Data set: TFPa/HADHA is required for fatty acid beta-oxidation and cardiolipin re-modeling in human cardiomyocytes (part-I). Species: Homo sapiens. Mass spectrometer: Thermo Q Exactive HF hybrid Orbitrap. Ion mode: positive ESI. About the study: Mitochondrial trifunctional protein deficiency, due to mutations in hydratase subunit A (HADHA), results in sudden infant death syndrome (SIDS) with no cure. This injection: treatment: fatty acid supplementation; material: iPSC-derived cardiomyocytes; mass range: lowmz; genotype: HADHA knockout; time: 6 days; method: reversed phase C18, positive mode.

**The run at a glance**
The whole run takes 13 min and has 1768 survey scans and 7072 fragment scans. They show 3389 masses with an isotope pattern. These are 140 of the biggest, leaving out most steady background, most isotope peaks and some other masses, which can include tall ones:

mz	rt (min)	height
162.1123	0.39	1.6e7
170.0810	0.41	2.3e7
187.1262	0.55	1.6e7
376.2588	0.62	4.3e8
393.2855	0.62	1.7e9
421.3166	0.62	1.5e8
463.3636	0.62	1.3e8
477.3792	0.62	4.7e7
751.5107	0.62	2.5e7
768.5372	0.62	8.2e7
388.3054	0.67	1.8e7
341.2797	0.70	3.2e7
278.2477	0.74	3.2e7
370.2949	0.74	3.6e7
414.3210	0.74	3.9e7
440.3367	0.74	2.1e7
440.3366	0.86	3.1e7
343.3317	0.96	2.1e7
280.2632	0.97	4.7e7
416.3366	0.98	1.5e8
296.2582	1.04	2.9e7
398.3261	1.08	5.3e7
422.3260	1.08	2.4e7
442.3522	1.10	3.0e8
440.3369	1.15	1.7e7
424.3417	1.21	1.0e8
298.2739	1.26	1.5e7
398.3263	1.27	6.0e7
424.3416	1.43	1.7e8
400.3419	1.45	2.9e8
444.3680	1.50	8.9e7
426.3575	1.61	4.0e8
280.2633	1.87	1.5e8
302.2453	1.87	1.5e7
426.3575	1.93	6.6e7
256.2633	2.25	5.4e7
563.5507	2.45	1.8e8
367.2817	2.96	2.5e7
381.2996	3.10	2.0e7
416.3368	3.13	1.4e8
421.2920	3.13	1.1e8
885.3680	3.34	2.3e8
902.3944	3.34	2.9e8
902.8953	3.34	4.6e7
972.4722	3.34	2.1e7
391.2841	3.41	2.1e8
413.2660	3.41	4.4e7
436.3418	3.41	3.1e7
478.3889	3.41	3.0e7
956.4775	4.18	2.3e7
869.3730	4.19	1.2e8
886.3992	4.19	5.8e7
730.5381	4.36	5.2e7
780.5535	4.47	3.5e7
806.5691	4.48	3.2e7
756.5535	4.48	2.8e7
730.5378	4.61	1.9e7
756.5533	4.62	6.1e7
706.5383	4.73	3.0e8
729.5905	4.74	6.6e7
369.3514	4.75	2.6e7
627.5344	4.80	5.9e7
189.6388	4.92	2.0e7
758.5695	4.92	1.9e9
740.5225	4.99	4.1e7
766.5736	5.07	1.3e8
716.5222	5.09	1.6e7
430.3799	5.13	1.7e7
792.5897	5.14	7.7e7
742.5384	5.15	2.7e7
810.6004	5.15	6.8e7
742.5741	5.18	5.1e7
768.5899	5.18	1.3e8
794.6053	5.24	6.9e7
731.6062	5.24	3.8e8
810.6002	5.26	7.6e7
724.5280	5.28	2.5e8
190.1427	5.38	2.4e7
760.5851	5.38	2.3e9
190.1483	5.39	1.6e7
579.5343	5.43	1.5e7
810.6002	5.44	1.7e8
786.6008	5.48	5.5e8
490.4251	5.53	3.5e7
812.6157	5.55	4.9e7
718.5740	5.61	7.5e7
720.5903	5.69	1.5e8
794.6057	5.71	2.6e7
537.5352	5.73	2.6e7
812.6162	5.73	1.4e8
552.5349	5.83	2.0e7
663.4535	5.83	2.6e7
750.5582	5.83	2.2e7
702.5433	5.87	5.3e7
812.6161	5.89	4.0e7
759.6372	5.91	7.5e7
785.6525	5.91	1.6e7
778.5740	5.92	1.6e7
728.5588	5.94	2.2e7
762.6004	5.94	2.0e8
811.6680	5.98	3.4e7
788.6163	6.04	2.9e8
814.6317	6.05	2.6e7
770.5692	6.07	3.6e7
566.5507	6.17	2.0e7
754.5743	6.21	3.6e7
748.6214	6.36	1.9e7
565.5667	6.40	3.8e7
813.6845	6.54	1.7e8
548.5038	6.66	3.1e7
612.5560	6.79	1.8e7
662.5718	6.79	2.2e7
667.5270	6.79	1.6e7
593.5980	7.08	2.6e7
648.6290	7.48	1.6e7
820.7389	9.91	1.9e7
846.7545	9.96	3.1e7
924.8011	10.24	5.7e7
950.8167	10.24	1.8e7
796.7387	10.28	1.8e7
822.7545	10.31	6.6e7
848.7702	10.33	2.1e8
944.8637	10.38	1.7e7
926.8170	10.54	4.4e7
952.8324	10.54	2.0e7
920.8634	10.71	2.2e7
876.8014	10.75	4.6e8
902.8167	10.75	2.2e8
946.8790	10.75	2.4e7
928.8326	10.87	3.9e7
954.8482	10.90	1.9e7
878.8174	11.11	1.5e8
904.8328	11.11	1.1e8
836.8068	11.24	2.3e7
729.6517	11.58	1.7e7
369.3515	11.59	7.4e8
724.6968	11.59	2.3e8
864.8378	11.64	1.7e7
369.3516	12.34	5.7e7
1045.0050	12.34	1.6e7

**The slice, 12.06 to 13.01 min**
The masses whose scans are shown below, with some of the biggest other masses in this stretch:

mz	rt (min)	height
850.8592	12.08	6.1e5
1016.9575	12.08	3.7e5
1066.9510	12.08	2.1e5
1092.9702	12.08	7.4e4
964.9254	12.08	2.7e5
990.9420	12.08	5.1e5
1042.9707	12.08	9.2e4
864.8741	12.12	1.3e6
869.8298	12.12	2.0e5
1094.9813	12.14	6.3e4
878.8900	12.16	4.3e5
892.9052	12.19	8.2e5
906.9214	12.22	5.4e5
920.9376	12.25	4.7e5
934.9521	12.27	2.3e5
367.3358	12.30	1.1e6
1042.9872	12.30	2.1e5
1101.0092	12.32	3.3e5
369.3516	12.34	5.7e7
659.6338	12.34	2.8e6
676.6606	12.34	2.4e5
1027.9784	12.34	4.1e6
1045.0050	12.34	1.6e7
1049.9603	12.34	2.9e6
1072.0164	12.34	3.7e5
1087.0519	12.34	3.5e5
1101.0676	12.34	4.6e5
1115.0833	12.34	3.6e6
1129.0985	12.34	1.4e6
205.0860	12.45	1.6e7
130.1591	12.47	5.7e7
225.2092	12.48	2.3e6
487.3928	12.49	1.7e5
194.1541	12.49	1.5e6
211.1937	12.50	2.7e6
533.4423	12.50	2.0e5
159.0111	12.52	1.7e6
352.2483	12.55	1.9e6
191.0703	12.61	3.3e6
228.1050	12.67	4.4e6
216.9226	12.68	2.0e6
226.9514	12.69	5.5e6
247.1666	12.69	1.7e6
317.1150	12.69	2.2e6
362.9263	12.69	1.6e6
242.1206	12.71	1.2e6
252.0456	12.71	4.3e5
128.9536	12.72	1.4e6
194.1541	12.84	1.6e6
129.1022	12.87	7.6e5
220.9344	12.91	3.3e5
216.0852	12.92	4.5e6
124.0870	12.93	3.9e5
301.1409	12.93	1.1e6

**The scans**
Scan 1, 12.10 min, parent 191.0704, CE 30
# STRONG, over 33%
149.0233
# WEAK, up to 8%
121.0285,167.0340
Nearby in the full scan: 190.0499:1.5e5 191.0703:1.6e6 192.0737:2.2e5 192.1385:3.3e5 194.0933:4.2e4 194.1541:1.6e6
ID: Ion formula C11H11O3+; adduct and structure open.
Possible structures for C11H12O4 [M+H-H2O]+ (probability):
2-propoxycarbonylbenzoic acid, CCCOC(=O)c1ccccc1C(=O)O 40%
something else 60%
Peaks:
149.0233: C8H5O3+ (C3H6 lost)

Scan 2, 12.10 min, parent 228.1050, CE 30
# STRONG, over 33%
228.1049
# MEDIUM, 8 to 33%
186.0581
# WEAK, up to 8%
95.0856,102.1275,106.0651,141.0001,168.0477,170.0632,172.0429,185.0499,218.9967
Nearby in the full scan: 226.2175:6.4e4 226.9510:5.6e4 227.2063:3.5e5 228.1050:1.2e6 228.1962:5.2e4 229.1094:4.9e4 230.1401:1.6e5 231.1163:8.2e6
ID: Formula only (level 4): C11H17NO2S, [M+H]+.
Peaks:
106.0651: C7H8N+
141.0001: C6H5O2S+ (C5H13N lost)
168.0477: C8H10NOS+ (C3H8O lost)
170.0632: C8H12NOS+ (C3H6O lost)
172.0429: C7H10NO2S+ (C4H8 lost)
185.0499: C8H11NO2S+•
186.0581: C8H12NO2S+ (C3H6 lost)
228.1049: precursor

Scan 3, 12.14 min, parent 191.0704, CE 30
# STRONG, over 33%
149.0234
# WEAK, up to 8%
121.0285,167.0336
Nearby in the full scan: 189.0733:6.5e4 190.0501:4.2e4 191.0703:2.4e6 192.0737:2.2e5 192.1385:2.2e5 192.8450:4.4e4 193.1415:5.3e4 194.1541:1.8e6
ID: Ion formula C11H11O3+; adduct and structure open.
Possible structures for C11H12O4 [M+H-H2O]+ (probability):
2-propoxycarbonylbenzoic acid, CCCOC(=O)c1ccccc1C(=O)O 40%
something else 60%
Peaks:
149.0234: C8H5O3+ (C3H6 lost)

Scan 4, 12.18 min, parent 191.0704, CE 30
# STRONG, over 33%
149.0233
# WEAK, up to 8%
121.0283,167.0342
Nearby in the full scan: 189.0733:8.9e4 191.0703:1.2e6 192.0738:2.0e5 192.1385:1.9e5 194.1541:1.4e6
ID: Ion formula C11H11O3+; adduct and structure open.
Possible structures for C11H12O4 [M+H-H2O]+ (probability):
2-propoxycarbonylbenzoic acid, CCCOC(=O)c1ccccc1C(=O)O 40%
something else 60%
Peaks:
149.0233: C8H5O3+ (C3H6 lost)

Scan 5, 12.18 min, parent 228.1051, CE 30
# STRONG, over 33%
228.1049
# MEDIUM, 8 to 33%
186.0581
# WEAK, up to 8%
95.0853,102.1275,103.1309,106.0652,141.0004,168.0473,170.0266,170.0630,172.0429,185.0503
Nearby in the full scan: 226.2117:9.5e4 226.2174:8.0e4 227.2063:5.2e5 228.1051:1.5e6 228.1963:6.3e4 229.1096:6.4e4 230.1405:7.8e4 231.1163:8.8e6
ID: Best formula C11H17NO2S as [M+H]+; not identified further.
Peaks:
95.0853: C7H11+
106.0652: C7H8N+
141.0004: C6H5O2S+ (C5H13N lost)
168.0473: C8H10NOS+ (C3H8O lost)
170.0630: C8H12NOS+ (C3H6O lost)
185.0503: C8H11NO2S+•
186.0581: C8H12NO2S+ (C3H6 lost)
228.1049: precursor

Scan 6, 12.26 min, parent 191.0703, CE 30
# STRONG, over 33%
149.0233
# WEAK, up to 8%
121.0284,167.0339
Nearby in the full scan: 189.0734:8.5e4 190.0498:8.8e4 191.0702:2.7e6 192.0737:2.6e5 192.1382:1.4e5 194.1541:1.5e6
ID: Ion formula C11H11O3+; adduct and structure open.
Possible structures for C11H12O4 [M+H-H2O]+ (probability):
2-propoxycarbonylbenzoic acid, CCCOC(=O)c1ccccc1C(=O)O 40%
something else 60%
Peaks:
149.0233: C8H5O3+ (C3H6 lost)

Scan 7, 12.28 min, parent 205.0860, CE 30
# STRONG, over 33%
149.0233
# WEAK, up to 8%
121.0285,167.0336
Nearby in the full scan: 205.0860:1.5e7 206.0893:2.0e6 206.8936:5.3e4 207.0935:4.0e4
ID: Ion formula C12H13O3+; adduct and structure open.
Peaks:
149.0233: C8H5O3+ (C4H8 lost)

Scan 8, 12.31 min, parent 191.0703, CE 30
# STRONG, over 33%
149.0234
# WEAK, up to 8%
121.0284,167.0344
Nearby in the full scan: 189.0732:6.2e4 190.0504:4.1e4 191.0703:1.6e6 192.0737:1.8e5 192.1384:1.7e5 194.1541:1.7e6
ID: Ion formula C11H11O3+; adduct and structure open.
Possible structures for C11H12O4 [M+H-H2O]+ (probability):
2-propoxycarbonylbenzoic acid, CCCOC(=O)c1ccccc1C(=O)O 40%
something else 60%
Peaks:
149.0234: C8H5O3+ (C3H6 lost)

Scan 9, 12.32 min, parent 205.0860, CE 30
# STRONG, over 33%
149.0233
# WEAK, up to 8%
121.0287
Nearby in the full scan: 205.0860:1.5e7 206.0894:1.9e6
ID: Ion formula C12H13O3+; adduct and structure open.
Peaks:
149.0233: C8H5O3+ (C4H8 lost)

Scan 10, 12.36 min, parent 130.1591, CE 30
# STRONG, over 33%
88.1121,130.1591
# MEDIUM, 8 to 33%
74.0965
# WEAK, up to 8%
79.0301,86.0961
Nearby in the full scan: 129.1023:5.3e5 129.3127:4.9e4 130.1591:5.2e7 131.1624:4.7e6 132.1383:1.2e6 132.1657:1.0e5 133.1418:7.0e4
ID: Ion formula C8H20N+; adduct and structure open. Class: Organonitrogen compounds.
Peaks:
74.0965: C4H12N+ (C4H8 lost)
88.1121: C5H14N+ (C3H6 lost)
130.1591: precursor

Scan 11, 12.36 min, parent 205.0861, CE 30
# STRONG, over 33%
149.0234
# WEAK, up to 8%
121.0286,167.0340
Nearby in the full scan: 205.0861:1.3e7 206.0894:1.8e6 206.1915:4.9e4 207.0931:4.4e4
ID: Ion formula C12H13O3+; adduct and structure open.
Peaks:
149.0234: C8H5O3+ (C4H8 lost)

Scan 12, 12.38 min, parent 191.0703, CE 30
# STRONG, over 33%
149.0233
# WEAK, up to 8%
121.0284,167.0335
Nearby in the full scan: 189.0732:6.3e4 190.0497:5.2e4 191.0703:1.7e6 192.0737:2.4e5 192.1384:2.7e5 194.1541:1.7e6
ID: Ion formula C11H11O3+; adduct and structure open.
Possible structures for C11H12O4 [M+H-H2O]+ (probability):
2-propoxycarbonylbenzoic acid, CCCOC(=O)c1ccccc1C(=O)O 40%
something else 60%
Peaks:
149.0233: C8H5O3+ (C3H6 lost)

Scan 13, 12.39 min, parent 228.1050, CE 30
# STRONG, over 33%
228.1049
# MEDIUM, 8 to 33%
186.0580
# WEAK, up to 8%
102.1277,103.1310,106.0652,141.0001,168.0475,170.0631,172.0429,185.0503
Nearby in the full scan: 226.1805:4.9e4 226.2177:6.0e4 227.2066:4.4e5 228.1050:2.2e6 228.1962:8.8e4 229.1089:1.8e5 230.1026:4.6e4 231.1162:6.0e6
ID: Level 4: C11H17NO2S | [M+H]+.
Peaks:
106.0652: C7H8N+
141.0001: C6H5O2S+ (C5H13N lost)
168.0475: C8H10NOS+ (C3H8O lost)
170.0631: C8H12NOS+ (C3H6O lost)
172.0429: C7H10NO2S+ (C4H8 lost)
185.0503: C8H11NO2S+•
186.0580: C8H12NO2S+ (C3H6 lost)
228.1049: precursor

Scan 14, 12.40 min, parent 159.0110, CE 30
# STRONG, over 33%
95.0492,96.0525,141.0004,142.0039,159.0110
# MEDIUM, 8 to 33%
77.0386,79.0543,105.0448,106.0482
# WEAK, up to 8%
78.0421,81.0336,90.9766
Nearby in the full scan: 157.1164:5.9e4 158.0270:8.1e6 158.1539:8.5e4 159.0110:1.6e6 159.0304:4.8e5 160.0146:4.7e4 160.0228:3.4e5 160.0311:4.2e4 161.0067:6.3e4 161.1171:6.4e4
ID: Benzenesulfonic acid, O=S(=O)(O)c1ccccc1; C6H6O3S, [M+H]+. No standard was run. Class: Benzene and substituted derivatives.
Possible structures for C6H6O3S [M+H]+ (probability):
Benzenesulfonic acid, O=S(=O)(O)c1ccccc1 96%
something else 4%
Peaks:
77.0386: C6H5+ phenyl
79.0543: C6H7+ from *c1ccccc1
95.0492: C6H7O+ (O2S lost)
141.0004: C6H5O2S+ (H2O lost)
159.0110: precursor

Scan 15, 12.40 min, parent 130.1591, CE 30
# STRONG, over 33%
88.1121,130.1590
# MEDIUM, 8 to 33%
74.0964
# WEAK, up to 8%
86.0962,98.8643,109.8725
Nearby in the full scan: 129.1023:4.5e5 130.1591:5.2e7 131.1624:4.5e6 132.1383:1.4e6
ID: Ion formula C8H20N+; adduct and structure open.
Peaks:
74.0964: C4H12N+ (C4H8 lost)
88.1121: C5H14N+ (C3H6 lost)
130.1590: precursor

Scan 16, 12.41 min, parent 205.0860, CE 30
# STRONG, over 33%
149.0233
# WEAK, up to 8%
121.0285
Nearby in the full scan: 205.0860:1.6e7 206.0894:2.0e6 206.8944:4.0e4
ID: Ion formula C12H13O3+; adduct and structure open.
Peaks:
149.0233: C8H5O3+ (C4H8 lost)

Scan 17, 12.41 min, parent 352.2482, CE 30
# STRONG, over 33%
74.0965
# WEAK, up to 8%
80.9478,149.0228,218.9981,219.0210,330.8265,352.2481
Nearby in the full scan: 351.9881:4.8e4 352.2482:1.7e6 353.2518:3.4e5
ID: Ion formula C20H34NO4+; adduct and structure open.
Peaks:
74.0965: C4H12N+
352.2481: precursor

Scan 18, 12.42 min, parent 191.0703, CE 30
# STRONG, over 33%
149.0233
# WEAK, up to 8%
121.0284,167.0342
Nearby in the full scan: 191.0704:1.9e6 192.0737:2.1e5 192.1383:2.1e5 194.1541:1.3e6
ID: Ion formula C11H11O3+; adduct and structure open.
Possible structures for C11H12O4 [M+H-H2O]+ (probability):
2-propoxycarbonylbenzoic acid, CCCOC(=O)c1ccccc1C(=O)O 40%
something else 60%
Peaks:
149.0233: C8H5O3+ (C3H6 lost)

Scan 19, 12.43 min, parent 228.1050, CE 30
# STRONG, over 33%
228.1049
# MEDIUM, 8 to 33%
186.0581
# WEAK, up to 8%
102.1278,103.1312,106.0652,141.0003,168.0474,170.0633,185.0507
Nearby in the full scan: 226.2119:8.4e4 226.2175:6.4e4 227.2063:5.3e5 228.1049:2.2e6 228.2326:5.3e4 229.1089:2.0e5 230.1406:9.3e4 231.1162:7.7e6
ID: Formula only (level 4): C11H17NO2S, [M+H]+.
Peaks:
106.0652: C7H8N+
141.0003: C6H5O2S+ (C5H13N lost)
168.0474: C8H10NOS+ (C3H8O lost)
170.0633: C8H12NOS+ (C3H6O lost)
185.0507: C8H11NO2S+•
186.0581: C8H12NO2S+ (C3H6 lost)
228.1049: precursor

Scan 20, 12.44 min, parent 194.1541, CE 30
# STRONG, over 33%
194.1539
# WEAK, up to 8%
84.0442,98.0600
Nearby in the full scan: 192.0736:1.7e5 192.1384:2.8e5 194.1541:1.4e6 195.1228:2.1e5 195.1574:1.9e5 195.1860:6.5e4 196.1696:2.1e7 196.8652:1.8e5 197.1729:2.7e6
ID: Ion formula C12H20NO+; adduct and structure open.
Peaks:
84.0442: C4H6NO+
98.0600: C5H8NO+ (C7H12 lost)
194.1539: precursor

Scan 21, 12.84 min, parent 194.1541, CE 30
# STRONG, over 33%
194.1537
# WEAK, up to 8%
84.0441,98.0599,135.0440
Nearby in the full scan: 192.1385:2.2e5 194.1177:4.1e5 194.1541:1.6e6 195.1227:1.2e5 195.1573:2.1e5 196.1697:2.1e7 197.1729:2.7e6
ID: Ion formula C12H20NO+; adduct and structure open. This scan alone may not settle the call.

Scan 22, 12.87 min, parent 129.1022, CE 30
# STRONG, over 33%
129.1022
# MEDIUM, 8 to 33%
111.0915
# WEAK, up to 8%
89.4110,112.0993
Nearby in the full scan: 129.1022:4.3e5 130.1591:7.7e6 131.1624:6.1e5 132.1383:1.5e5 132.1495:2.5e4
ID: Ion C6H13N2O+, likely [M+H]+ of C6H12N2O; structure open.
Possible structures for C6H12N2O [M+H]+ (probability):
N-(3,4,5,6-tetrahydro-2H-azepin-7-yl)hydroxylamine, ONC1=NCCCCC1 7%
1-oxido-4-aza-1-azoniabicyclo[2.2.2]octane, [O-][N+]12CCN(CC1)CC2 7%
something else 86%
Peaks:
111.0915: C6H11N2+ (H2O lost)
129.1022: precursor

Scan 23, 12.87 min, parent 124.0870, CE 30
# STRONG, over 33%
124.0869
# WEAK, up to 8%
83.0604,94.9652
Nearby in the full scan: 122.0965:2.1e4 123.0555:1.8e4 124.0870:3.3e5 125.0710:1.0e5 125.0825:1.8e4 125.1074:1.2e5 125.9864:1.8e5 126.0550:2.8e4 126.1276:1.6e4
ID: Ion formula C6H10N3+; adduct and structure open. This scan alone may not settle the call.
Peaks:
83.0604: C4H7N2+ (C2H3N lost)
124.0869: precursor

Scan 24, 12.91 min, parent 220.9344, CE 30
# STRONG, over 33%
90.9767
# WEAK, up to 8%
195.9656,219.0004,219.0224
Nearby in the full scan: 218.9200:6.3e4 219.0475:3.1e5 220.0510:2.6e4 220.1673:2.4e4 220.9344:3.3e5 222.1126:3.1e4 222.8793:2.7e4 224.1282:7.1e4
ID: Reads as inorganic or metal-containing ion.

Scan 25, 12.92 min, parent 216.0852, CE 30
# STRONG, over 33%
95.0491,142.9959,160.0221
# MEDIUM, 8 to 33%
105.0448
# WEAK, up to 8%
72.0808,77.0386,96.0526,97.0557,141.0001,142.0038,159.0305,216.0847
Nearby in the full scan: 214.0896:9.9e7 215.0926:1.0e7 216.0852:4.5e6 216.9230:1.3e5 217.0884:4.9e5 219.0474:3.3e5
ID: Precursor loses C4H8 to 160.0221. Small ions: 105.0448 C6H5N2+, 95.0491 C6H7O+, 77.0386 C6H5+.

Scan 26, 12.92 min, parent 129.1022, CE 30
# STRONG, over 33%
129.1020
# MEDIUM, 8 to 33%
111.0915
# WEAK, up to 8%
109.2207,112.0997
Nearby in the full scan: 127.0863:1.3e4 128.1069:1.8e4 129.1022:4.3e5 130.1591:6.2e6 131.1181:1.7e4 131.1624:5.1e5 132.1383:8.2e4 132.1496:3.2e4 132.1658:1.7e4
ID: Ion C6H13N2O+, likely [M+H]+ of C6H12N2O; structure open.
Peaks:
111.0915: C6H11N2+ (H2O lost)
129.1020: precursor

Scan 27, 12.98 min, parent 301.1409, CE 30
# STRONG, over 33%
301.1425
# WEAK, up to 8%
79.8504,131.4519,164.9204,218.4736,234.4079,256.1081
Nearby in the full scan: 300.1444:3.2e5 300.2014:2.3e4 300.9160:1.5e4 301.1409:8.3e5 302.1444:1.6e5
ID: Ion formula C16H22NaO4+; adduct and structure open. This ion alone may not settle the call.

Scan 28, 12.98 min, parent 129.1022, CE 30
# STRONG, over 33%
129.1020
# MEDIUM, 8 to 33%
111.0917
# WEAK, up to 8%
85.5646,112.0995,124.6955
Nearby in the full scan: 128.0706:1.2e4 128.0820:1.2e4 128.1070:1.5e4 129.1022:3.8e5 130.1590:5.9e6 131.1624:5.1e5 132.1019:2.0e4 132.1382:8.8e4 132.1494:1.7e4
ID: Ion C6H13N2O+, likely [M+H]+ of C6H12N2O; structure open.
Peaks:
111.0917: C6H11N2+ (H2O lost)
129.1020: precursor

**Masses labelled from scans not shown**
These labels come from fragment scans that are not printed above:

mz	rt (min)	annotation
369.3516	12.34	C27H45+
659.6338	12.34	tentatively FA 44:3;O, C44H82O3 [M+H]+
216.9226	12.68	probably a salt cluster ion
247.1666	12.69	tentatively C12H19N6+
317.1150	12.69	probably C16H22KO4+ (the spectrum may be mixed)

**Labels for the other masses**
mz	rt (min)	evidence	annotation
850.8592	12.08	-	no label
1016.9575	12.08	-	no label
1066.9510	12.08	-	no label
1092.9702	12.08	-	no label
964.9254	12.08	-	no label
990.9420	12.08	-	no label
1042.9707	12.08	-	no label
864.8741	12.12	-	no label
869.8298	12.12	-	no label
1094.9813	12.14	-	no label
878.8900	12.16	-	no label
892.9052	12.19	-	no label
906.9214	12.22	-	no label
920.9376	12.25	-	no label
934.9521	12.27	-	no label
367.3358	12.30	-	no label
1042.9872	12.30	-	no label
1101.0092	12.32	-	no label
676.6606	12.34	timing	probably [M+NH4]+ of the molecule that gives 659.6338 (tentatively FA 44:3;O)
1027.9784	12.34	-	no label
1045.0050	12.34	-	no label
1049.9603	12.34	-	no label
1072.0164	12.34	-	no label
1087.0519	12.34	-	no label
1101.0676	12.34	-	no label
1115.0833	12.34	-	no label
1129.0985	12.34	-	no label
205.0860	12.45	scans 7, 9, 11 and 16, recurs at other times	C12H13O3+ (perhaps background, or a peak's tail)
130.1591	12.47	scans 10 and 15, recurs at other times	C8H20N+ (perhaps background, or a peak's tail)
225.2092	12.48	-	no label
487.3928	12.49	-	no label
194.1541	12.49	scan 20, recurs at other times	C12H20NO+ (perhaps background, or a peak's tail)
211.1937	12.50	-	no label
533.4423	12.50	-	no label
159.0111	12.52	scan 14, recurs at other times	Benzenesulfonic acid, C6H6O3S [M+H]+, usually a lab contaminant (perhaps background, or a peak's tail)
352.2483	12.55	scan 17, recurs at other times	C20H34NO4+ (perhaps background, or a peak's tail)
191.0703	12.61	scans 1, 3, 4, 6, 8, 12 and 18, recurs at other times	C11H11O3+ (perhaps background, or a peak's tail)
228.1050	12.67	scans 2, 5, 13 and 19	probably C11H17NO2S [M+H]+
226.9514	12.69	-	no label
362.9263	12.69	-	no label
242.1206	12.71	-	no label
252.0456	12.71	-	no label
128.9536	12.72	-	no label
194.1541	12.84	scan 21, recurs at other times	probably C12H20NO+ (perhaps background, or a peak's tail)
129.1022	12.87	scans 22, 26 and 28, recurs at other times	probably C6H12N2O [M+H]+ (perhaps background, or a peak's tail)
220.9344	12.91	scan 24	probably an inorganic or metal-containing ion
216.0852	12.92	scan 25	no label
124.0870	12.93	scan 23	probably C6H10N3+
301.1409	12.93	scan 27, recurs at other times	probably C16H22NaO4+ (perhaps background, or a peak's tail)

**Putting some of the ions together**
- At 12.34 min, 2 masses probably come from one molecule, tentatively FA 44:3;O (C44H82O3): 659.6338 [M+H]+ and 676.6606 [M+NH4]+.